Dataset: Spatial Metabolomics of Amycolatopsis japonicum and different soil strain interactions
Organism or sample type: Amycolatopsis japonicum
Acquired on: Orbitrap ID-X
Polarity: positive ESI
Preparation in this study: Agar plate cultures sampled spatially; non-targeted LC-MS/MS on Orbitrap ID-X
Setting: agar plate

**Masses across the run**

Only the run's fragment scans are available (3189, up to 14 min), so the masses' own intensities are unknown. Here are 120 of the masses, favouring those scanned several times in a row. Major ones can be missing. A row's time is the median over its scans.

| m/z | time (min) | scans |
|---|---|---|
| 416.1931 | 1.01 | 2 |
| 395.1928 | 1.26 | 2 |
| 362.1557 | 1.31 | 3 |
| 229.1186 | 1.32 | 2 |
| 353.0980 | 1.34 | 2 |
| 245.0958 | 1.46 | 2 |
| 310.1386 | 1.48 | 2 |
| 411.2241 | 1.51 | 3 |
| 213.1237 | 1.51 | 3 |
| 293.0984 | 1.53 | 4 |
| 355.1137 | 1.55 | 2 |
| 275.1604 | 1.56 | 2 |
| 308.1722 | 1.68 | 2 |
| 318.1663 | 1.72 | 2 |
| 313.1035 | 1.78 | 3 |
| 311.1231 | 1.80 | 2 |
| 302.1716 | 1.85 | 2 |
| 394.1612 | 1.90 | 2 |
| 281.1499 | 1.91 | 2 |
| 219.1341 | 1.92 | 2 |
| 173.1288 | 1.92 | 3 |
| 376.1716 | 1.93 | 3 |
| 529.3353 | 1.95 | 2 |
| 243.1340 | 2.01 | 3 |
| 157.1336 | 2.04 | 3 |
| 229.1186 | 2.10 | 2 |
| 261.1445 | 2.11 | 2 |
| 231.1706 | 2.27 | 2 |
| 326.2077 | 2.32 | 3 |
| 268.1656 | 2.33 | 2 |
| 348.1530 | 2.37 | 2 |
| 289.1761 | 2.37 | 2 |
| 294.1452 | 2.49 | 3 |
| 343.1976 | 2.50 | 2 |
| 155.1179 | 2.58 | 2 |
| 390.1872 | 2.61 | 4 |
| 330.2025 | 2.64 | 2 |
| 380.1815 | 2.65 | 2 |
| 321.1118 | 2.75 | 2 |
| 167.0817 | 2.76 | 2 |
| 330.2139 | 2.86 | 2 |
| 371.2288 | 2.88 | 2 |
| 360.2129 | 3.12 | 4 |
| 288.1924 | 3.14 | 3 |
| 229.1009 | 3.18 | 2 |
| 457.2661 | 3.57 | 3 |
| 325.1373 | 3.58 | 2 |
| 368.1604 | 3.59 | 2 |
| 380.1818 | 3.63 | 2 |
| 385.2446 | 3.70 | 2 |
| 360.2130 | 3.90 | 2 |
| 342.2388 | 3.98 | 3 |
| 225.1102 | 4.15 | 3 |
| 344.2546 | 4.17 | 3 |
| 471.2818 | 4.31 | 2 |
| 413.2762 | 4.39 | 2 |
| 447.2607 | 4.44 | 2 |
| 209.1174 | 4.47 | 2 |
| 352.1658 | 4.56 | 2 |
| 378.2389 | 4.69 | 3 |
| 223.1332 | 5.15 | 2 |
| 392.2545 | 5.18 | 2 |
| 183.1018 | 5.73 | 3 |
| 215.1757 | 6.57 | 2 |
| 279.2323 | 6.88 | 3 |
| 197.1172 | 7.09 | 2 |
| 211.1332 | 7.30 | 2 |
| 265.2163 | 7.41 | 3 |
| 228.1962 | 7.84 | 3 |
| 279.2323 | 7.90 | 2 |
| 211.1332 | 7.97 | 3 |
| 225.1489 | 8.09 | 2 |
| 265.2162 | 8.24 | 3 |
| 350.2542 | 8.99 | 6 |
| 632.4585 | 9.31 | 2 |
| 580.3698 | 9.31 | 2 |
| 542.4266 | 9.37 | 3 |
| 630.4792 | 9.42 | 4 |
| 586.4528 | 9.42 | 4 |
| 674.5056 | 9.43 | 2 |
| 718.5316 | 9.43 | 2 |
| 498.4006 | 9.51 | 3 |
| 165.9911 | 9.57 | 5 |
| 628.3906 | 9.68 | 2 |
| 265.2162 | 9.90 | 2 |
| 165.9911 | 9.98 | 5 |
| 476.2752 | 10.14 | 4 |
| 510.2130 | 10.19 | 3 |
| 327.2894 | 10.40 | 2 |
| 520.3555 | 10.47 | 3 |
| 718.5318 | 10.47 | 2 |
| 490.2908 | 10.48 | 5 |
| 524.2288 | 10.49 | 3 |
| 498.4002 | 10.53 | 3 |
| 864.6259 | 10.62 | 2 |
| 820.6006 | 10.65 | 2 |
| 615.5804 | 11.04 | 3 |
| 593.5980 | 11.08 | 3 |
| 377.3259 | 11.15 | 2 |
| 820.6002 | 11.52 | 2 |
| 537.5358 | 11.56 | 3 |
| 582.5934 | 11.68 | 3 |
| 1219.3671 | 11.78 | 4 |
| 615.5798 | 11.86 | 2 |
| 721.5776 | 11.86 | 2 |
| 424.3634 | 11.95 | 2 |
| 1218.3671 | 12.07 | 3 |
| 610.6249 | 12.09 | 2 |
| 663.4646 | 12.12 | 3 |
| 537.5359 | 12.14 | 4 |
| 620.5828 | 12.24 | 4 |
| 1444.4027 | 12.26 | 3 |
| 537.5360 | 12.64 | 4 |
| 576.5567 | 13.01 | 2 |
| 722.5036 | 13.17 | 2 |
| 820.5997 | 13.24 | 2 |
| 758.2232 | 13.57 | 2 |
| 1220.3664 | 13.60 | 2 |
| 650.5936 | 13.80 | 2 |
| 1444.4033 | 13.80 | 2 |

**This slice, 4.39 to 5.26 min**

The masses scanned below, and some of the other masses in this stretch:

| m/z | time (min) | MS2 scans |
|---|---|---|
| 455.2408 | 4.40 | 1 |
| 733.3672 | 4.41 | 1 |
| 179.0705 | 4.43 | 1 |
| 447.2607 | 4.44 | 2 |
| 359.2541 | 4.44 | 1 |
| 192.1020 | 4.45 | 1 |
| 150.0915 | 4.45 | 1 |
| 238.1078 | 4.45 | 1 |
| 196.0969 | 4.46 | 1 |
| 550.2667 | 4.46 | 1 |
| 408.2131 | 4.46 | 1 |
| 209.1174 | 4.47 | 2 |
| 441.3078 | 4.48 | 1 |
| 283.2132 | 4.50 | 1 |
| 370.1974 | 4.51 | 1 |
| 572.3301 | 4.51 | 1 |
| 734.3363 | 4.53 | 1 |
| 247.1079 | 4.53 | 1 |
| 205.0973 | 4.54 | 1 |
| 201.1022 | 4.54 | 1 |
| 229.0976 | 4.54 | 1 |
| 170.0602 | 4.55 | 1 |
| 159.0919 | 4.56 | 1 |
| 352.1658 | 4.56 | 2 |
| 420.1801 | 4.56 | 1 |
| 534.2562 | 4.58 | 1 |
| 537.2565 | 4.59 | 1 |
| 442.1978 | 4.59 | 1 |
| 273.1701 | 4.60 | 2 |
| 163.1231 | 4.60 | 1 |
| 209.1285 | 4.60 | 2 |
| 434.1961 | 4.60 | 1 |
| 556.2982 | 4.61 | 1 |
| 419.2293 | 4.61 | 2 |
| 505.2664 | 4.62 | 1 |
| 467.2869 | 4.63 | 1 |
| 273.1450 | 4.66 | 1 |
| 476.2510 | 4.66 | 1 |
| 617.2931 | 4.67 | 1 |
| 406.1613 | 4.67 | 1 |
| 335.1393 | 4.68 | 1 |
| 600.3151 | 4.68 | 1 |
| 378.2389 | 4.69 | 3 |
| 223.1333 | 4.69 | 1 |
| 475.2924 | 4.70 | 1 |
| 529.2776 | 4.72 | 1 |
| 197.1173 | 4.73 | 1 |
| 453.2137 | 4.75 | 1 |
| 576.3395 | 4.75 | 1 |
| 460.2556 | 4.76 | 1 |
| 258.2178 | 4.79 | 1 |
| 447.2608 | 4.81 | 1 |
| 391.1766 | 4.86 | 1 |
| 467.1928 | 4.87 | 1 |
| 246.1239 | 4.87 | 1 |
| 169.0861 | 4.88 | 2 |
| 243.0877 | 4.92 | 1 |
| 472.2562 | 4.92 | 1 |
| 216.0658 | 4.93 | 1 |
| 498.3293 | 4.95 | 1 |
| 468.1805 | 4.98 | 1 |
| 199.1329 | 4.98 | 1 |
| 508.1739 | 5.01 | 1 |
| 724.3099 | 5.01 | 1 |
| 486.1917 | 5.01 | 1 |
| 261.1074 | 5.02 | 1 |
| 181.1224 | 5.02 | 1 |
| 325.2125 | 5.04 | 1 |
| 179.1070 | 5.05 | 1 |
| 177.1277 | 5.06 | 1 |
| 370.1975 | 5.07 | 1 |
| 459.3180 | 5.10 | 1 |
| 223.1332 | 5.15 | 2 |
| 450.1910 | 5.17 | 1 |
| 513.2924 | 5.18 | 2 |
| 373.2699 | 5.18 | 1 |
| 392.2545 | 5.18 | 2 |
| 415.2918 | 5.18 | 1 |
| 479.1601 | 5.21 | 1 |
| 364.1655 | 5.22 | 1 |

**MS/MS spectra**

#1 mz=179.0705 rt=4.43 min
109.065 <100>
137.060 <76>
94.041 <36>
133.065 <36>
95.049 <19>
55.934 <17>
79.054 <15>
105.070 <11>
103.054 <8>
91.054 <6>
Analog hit: Tropic acid | O=C(O)C(CO)c1ccccc1 | [M+H-H2O]+ | delta +30.0106 | +CH2O. Ion formula C10H11O3+. Treat the relationship as a lead only.

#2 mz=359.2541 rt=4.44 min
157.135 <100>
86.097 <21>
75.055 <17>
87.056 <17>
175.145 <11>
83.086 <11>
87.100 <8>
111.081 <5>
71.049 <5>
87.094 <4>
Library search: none. Formula: undetermined. Fragments with one fitting formula: 111.081 C7H11O+, 87.056 C3H7N2O+, 86.097 C5H12N+, 83.086 C6H11+, 75.055 C2H7N2O+.

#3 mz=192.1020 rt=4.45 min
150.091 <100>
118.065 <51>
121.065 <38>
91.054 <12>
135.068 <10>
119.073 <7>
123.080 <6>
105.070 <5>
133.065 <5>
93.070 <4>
Composition C11H14NO2+; not identified further.

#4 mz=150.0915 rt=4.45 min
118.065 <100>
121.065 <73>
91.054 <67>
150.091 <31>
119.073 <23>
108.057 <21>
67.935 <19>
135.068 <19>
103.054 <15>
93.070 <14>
Composition C9H12NO+; not identified further. Possibly formed in the source.

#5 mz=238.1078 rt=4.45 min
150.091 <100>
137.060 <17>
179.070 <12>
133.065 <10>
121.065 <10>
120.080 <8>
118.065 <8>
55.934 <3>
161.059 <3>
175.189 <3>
Likely formula C12H15NO4 ([M+H]+, ion C12H16NO4+). Class: Carboxylic acids and derivatives.

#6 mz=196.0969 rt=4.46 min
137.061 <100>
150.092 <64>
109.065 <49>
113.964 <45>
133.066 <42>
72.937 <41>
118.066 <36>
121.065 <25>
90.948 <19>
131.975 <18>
Composition C10H14NO3+; not identified further. This ion alone may not settle the call.

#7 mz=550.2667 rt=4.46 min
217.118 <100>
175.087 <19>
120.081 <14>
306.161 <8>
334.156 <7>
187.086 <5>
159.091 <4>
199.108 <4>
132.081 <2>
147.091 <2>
Likely formula C29H35N5O6 ([M+H]+, ion C29H36N5O6+). Class: Polypeptides.
Chance of each structure for C29H35N5O6 [M+H]+:
  CC(O)C(NC(=O)C1CCCN1C(=O)C(Cc1c[nH]c2ccccc12)NC(=O)C(N)Cc1ccccc1)C(=O)O (in silico): 0.21
  not listed: 0.79

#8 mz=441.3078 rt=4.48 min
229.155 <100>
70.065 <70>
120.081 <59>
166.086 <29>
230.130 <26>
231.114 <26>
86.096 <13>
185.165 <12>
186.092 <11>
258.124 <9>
Likely formula C22H40N4O5 ([M+H]+, ion C22H41N4O5+).

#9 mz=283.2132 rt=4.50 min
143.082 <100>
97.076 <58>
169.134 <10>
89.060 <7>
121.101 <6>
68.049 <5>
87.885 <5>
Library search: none. Candidate ion formulas, none certain: C14H27N4O2+ 0.76. The first would be C14H26N4O2 as [M+H]+. Fragments with one fitting formula: 169.134 C9H17N2O+, 143.082 C6H11N2O2+, 121.101 C9H13+, 97.076 C5H9N2+, 68.049 C4H6N+.

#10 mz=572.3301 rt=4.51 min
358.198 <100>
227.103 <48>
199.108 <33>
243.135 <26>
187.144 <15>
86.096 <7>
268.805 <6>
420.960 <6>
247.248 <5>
Likely formula C26H45N5O9 ([M+H]+, ion C26H46N5O9+).

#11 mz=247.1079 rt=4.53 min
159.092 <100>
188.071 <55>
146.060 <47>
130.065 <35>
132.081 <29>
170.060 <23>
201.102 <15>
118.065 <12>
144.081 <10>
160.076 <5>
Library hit: N-Acetyltryptophan; C13H14N2O3; [M+H]+; CC(O)=NC(Cc1c[nH]c2ccccc12)C(=O)O.

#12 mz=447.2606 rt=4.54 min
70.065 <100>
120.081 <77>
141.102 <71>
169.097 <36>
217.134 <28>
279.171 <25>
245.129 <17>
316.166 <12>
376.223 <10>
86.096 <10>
Likely formula C23H34N4O5 ([M+H]+, ion C23H35N4O5+). Class: Polypeptides.

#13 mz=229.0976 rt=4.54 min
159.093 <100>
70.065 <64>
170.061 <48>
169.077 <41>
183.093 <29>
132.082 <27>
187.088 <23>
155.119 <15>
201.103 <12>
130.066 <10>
Appears at about the same time as scan 11, and together they fit one molecule, C13H14N2O3, as [M+H]+ there and [M+H-H2O]+ here. So this ion is probably C13H13N2O2+.

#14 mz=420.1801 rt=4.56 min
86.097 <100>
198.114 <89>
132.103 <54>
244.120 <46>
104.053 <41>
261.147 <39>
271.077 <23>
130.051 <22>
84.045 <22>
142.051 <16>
Likely formula C17H29N3O7S ([M+H]+, ion C17H30N3O7S+). Class: Carboxylic acids and derivatives.

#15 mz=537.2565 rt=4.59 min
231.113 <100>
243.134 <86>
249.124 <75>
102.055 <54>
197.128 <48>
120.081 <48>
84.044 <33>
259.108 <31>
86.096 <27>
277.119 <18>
Likely formula C25H36N4O9 ([M+H]+, ion C25H37N4O9+).
Chance of each structure for C25H36N4O9 [M+H]+:
  CCC(C)C(NC(=O)C(CCC(=O)O)NC(=O)C(CCC(=O)O)NC(=O)C(N)Cc1ccccc1)C(=O)O: 0.11
  CC(C)CC(NC(=O)C(CCC(=O)O)NC(=O)C(Cc1ccccc1)NC(=O)C(N)CCC(=O)O)C(=O)O (in silico): 0.05
  CCC(C)C(NC(=O)C(CCC(=O)O)NC(=O)C(Cc1ccccc1)NC(=O)C(N)CCC(=O)O)C(=O)O (in silico): 0.03
  CC(C)CC(NC(=O)C(CCC(=O)O)NC(=O)C(CCC(=O)O)NC(=O)C(N)Cc1ccccc1)C(=O)O (in silico): 0.03
  not listed: 0.78

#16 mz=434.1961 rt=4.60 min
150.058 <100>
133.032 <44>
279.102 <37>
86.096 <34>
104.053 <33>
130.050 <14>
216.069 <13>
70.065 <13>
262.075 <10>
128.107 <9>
Likely formula C18H31N3O7S ([M+H]+, ion C18H32N3O7S+). Class: Carboxylic acids and derivatives.

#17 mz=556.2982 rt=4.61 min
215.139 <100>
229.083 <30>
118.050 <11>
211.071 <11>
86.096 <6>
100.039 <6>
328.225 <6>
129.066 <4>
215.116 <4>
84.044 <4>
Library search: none. Formula: undetermined. Fragments with one fitting formula: 118.050 C4H8NO3+, 100.039 C4H6NO2+, 86.096 C5H12N+.

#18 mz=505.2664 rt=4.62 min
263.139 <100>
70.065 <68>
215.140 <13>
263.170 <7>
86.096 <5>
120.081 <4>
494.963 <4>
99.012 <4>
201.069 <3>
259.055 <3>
Likely formula C25H36N4O7 ([M+H]+, ion C25H37N4O7+).

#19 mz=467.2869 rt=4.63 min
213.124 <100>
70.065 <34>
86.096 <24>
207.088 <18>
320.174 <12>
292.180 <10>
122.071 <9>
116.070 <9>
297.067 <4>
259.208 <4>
Likely formula C23H38N4O6 ([M+H]+, ion C23H39N4O6+).

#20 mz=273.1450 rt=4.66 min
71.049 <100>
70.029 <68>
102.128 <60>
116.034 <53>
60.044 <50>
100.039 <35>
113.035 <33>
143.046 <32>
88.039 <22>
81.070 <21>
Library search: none. Candidate ion formulas, none certain: C12H21N2O5+ 0.80. The first would be C12H20N2O5 as [M+H]+. Fragments with one fitting formula: 116.034 C4H6NO3+, 102.128 C6H16N+, 71.049 C4H7O+, 70.029 C3H4NO+, 60.044 C2H6NO+.

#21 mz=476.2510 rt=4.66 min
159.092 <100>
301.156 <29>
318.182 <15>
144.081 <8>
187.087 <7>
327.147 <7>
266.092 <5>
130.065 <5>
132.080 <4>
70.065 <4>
Likely formula C23H33N5O6 ([M+H]+, ion C23H34N5O6+). Class: Polypeptides.

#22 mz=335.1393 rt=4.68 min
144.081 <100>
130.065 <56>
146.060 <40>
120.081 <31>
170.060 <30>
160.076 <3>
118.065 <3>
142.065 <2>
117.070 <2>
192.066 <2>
Composition C20H19N2O3+; not identified further.

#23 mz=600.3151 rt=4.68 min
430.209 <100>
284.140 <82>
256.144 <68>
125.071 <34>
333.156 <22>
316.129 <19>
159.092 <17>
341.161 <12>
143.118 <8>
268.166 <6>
Likely formula C29H41N7O7 ([M+H]+, ion C29H42N7O7+).

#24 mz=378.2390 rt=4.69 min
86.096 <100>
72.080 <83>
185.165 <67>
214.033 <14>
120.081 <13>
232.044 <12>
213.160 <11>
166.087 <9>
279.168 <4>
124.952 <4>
Likely formula C20H31N3O4 ([M+H]+, ion C20H32N3O4+).
Chance of each structure for C20H31N3O4 [M+H]+:
  Ile-Val-Phe, CCC(C)C(N)C(=O)NC(C(=O)NC(Cc1ccccc1)C(=O)O)C(C)C: 0.44
  Leu-Val-Phe, CC(C)CC(N)C(=O)NC(C(=O)NC(Cc1ccccc1)C(=O)O)C(C)C: 0.04
  Val-Ile-Phe, CCC(C)C(NC(=O)C(N)C(C)C)C(=O)NC(Cc1ccccc1)C(=O)O: 0.03
  not listed: 0.49

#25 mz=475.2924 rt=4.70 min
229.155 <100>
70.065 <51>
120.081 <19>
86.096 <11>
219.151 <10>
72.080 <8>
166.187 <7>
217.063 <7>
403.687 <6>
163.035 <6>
Likely formula C25H38N4O5 ([M+H]+, ion C25H39N4O5+).
Chance of each structure for C25H38N4O5 [M+H]+:
  CCC(C)C(NC(=O)C1CCCN1C(=O)C(Cc1ccccc1)NC(=O)C(N)C(C)C)C(=O)O (in silico): 0.08
  CC(C)CC(NC(=O)C1CCCN1C(=O)C(Cc1ccccc1)NC(=O)C(N)C(C)C)C(=O)O (in silico): 0.07
  not listed: 0.85

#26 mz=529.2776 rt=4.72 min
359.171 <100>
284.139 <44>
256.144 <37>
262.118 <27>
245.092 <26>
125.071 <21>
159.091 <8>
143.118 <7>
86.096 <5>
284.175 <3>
Likely formula C26H36N6O6 ([M+H]+, ion C26H37N6O6+). Class: Polypeptides.
Chance of each structure for C26H36N6O6 [M+H]+:
  CCC(C)C(NC(=O)CN)C(=O)N1CCCC1C(=O)NC(Cc1c[nH]c2ccccc12)C(=O)NCC(=O)O (in silico): 0.07
  CC(C)CC(NC(=O)CN)C(=O)N1CCCC1C(=O)NC(Cc1c[nH]c2ccccc12)C(=O)NCC(=O)O (in silico): 0.07
  not listed: 0.86

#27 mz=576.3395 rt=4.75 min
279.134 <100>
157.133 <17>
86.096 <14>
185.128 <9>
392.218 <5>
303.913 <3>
Likely formula C29H45N5O7 ([M+H]+, ion C29H46N5O7+). Class: Polypeptides.

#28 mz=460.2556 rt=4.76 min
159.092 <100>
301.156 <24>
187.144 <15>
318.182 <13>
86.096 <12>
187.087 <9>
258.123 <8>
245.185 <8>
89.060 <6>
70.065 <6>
Tentative composition C23H34N5O5+.

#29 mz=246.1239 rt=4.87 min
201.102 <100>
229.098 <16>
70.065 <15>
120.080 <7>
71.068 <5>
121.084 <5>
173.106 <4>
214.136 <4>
Likely formula C13H15N3O2 ([M+H]+, ion C13H16N3O2+).

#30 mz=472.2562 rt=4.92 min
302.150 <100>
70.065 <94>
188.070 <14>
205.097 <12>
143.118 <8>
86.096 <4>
Likely formula C24H33N5O5 ([M+H]+, ion C24H34N5O5+).
Chance of each structure for C24H33N5O5 [M+H]+:
  CCC(C)C(NC(=O)CN)C(=O)N1CCCC1C(=O)NC(Cc1c[nH]c2ccccc12)C(=O)O (in silico): 0.13
  CC(C)CC(NC(=O)CN)C(=O)N1CCCC1C(=O)NC(Cc1c[nH]c2ccccc12)C(=O)O (in silico): 0.09
  not listed: 0.78

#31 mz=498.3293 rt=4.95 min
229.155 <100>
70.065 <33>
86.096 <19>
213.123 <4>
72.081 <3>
Tentatively CCC(C)C(N)C(=O)NC(C(=O)N1CCCC1C(=O)NC(C(=O)NC(C)C(=O)O)C(C)C)C(C)C or a related isomer (C24H43N5O6, [M+H]+).

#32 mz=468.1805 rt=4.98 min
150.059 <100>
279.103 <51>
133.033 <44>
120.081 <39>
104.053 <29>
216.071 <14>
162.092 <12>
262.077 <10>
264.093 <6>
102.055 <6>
Likely formula C21H29N3O7S ([M+H]+, ion C21H30N3O7S+). Class: Carboxylic acids and derivatives.
Chance of each structure for C21H29N3O7S [M+H]+:
  CSCCC(NC(=O)CCC(NC(=O)C(Cc1ccccc1)NC(C)=O)C(=O)O)C(=O)O (in silico): 0.22
  not listed: 0.78

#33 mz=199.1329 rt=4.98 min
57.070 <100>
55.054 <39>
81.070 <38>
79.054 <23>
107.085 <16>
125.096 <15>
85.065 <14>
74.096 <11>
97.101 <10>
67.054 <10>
Composition C11H19O3+; not identified further.

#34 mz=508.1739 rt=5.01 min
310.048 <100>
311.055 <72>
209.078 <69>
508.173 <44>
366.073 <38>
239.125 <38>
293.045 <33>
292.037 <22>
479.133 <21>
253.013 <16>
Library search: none. Candidate ion formulas, none certain: C29H27NNaO6+ 0.09.

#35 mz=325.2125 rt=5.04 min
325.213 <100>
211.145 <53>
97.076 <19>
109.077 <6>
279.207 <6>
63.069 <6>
Likely formula C17H28N2O4 ([M+H]+, ion C17H29N2O4+).

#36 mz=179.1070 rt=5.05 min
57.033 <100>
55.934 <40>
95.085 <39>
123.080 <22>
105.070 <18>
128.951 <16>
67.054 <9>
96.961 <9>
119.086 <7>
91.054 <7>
Composition C11H15O2+; not identified further.

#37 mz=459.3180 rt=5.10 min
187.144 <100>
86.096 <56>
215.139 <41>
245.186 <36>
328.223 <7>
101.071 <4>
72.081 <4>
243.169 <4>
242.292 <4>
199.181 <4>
Likely formula C22H42N4O6 ([M+H]+, ion C22H43N4O6+).

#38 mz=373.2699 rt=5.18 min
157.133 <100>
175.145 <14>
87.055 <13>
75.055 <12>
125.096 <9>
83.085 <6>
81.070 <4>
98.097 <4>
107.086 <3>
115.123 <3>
Likely formula C19H36N2O5 ([M+H]+, ion C19H37N2O5+). Class: Carboxylic acids and derivatives.

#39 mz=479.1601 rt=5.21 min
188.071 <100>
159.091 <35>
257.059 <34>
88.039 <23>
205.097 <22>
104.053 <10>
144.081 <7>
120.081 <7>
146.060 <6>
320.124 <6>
Likely formula C21H26N4O7S ([M+H]+, ion C21H27N4O7S+). Class: Polypeptides.
Chance of each structure for C21H26N4O7S [M+H]+:
  CSCCC(NC=O)C(=O)NC(CC(=O)O)C(=O)NC(Cc1c[nH]c2ccccc12)C(=O)O (in silico): 0.22
  not listed: 0.78

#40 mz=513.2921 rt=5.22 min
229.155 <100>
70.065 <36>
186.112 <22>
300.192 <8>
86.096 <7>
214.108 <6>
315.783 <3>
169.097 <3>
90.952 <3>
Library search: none. Formula: undetermined. Fragments with one fitting formula: 86.096 C5H12N+, 70.065 C4H8N+.

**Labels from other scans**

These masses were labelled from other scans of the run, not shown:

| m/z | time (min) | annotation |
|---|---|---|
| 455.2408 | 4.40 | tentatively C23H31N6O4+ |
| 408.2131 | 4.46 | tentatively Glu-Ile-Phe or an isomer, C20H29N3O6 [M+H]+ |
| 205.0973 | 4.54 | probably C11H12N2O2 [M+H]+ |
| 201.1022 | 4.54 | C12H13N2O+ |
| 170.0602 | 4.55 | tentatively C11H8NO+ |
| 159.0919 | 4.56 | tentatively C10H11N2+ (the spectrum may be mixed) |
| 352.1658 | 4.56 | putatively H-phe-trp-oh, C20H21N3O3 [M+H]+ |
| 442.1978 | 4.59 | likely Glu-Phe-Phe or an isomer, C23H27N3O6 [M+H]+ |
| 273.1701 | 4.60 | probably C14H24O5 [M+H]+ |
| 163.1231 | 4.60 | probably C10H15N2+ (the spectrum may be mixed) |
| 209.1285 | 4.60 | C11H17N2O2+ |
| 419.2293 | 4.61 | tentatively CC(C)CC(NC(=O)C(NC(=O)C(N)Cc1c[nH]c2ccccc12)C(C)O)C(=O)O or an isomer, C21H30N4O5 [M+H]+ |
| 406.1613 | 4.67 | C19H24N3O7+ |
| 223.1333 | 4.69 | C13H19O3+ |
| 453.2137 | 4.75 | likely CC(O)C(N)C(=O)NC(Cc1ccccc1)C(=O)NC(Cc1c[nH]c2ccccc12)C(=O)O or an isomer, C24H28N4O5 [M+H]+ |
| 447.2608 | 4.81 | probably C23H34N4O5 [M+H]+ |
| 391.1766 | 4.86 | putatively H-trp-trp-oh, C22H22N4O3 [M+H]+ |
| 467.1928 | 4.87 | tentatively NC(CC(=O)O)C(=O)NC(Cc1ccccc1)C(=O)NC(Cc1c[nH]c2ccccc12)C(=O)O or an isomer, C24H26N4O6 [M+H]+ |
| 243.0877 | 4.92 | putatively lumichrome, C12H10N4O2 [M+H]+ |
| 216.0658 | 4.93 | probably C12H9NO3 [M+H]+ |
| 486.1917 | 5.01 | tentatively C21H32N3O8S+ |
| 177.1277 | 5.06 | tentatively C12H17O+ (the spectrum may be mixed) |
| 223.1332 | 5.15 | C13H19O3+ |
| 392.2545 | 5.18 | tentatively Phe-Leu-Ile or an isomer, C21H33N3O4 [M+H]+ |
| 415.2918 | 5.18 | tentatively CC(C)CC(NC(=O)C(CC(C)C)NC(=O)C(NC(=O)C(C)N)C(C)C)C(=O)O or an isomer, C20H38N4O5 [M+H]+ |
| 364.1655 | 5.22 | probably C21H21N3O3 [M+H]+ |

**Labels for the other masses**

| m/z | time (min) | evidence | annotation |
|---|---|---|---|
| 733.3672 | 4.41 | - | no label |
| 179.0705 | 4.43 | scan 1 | C10H11O3+ |
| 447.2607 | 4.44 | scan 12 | probably C23H34N4O5 [M+H]+ |
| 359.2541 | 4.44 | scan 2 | no label |
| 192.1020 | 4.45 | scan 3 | C11H14NO2+ |
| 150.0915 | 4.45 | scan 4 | C9H12NO+ |
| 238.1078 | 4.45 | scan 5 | probably C12H15NO4 [M+H]+ |
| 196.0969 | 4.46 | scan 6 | probably C10H14NO3+ |
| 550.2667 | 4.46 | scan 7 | probably C29H35N5O6 [M+H]+ |
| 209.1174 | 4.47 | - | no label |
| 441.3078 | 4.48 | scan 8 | probably C22H40N4O5 [M+H]+ |
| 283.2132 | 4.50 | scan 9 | no label |
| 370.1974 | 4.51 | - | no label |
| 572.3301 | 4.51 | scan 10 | probably C26H45N5O9 [M+H]+ |
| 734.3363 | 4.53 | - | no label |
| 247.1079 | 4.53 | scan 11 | putatively N-Acetyltryptophan, C13H14N2O3 [M+H]+ |
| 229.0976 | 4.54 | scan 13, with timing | probably [M+H-H2O]+ of the molecule that gives 247.1079 (putatively N-Acetyltryptophan) |
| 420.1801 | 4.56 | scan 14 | probably C17H29N3O7S [M+H]+ |
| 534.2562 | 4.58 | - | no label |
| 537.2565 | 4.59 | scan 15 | probably C25H36N4O9 [M+H]+ |
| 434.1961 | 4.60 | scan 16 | probably C18H31N3O7S [M+H]+ |
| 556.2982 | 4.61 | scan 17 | no label |
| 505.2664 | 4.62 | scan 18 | probably C25H36N4O7 [M+H]+ |
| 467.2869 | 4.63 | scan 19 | probably C23H38N4O6 [M+H]+ |
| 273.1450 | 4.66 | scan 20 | no label |
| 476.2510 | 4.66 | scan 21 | probably C23H33N5O6 [M+H]+ |
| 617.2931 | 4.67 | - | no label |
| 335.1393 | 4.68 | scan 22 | C20H19N2O3+ |
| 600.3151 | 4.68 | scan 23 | probably C29H41N7O7 [M+H]+ |
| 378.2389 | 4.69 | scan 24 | probably C20H31N3O4 [M+H]+ |
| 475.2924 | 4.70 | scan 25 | probably C25H38N4O5 [M+H]+ |
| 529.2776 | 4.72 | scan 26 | probably C26H36N6O6 [M+H]+ |
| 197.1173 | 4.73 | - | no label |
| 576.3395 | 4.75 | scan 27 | probably C29H45N5O7 [M+H]+ |
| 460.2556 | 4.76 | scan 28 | tentatively C23H34N5O5+ |
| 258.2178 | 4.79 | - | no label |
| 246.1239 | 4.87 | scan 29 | probably C13H15N3O2 [M+H]+ |
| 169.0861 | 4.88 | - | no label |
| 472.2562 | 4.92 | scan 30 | probably C24H33N5O5 [M+H]+ |
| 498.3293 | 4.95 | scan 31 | tentatively CCC(C)C(N)C(=O)NC(C(=O)N1CCCC1C(=O)NC(C(=O)NC(C)C(=O)O)C(C)C)C(C)C or an isomer, C24H43N5O6 [M+H]+ |
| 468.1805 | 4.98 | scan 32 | probably C21H29N3O7S [M+H]+ |
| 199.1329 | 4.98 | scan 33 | C11H19O3+ |
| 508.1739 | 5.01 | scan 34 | no label |
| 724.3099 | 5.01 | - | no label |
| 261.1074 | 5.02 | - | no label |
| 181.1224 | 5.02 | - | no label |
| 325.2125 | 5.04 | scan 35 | probably C17H28N2O4 [M+H]+ |
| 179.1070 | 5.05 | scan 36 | C11H15O2+ |
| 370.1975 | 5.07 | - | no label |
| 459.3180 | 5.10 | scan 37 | probably C22H42N4O6 [M+H]+ |
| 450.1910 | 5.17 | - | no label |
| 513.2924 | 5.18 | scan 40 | no label |
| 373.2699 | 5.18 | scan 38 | probably C19H36N2O5 [M+H]+ |
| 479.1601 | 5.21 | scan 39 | probably C21H26N4O7S [M+H]+ |

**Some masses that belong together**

- At 4.53 min, 2 masses probably come from one molecule, putatively N-Acetyltryptophan (C13H14N2O3): 247.1079 [M+H]+ and 229.0976 [M+H-H2O]+.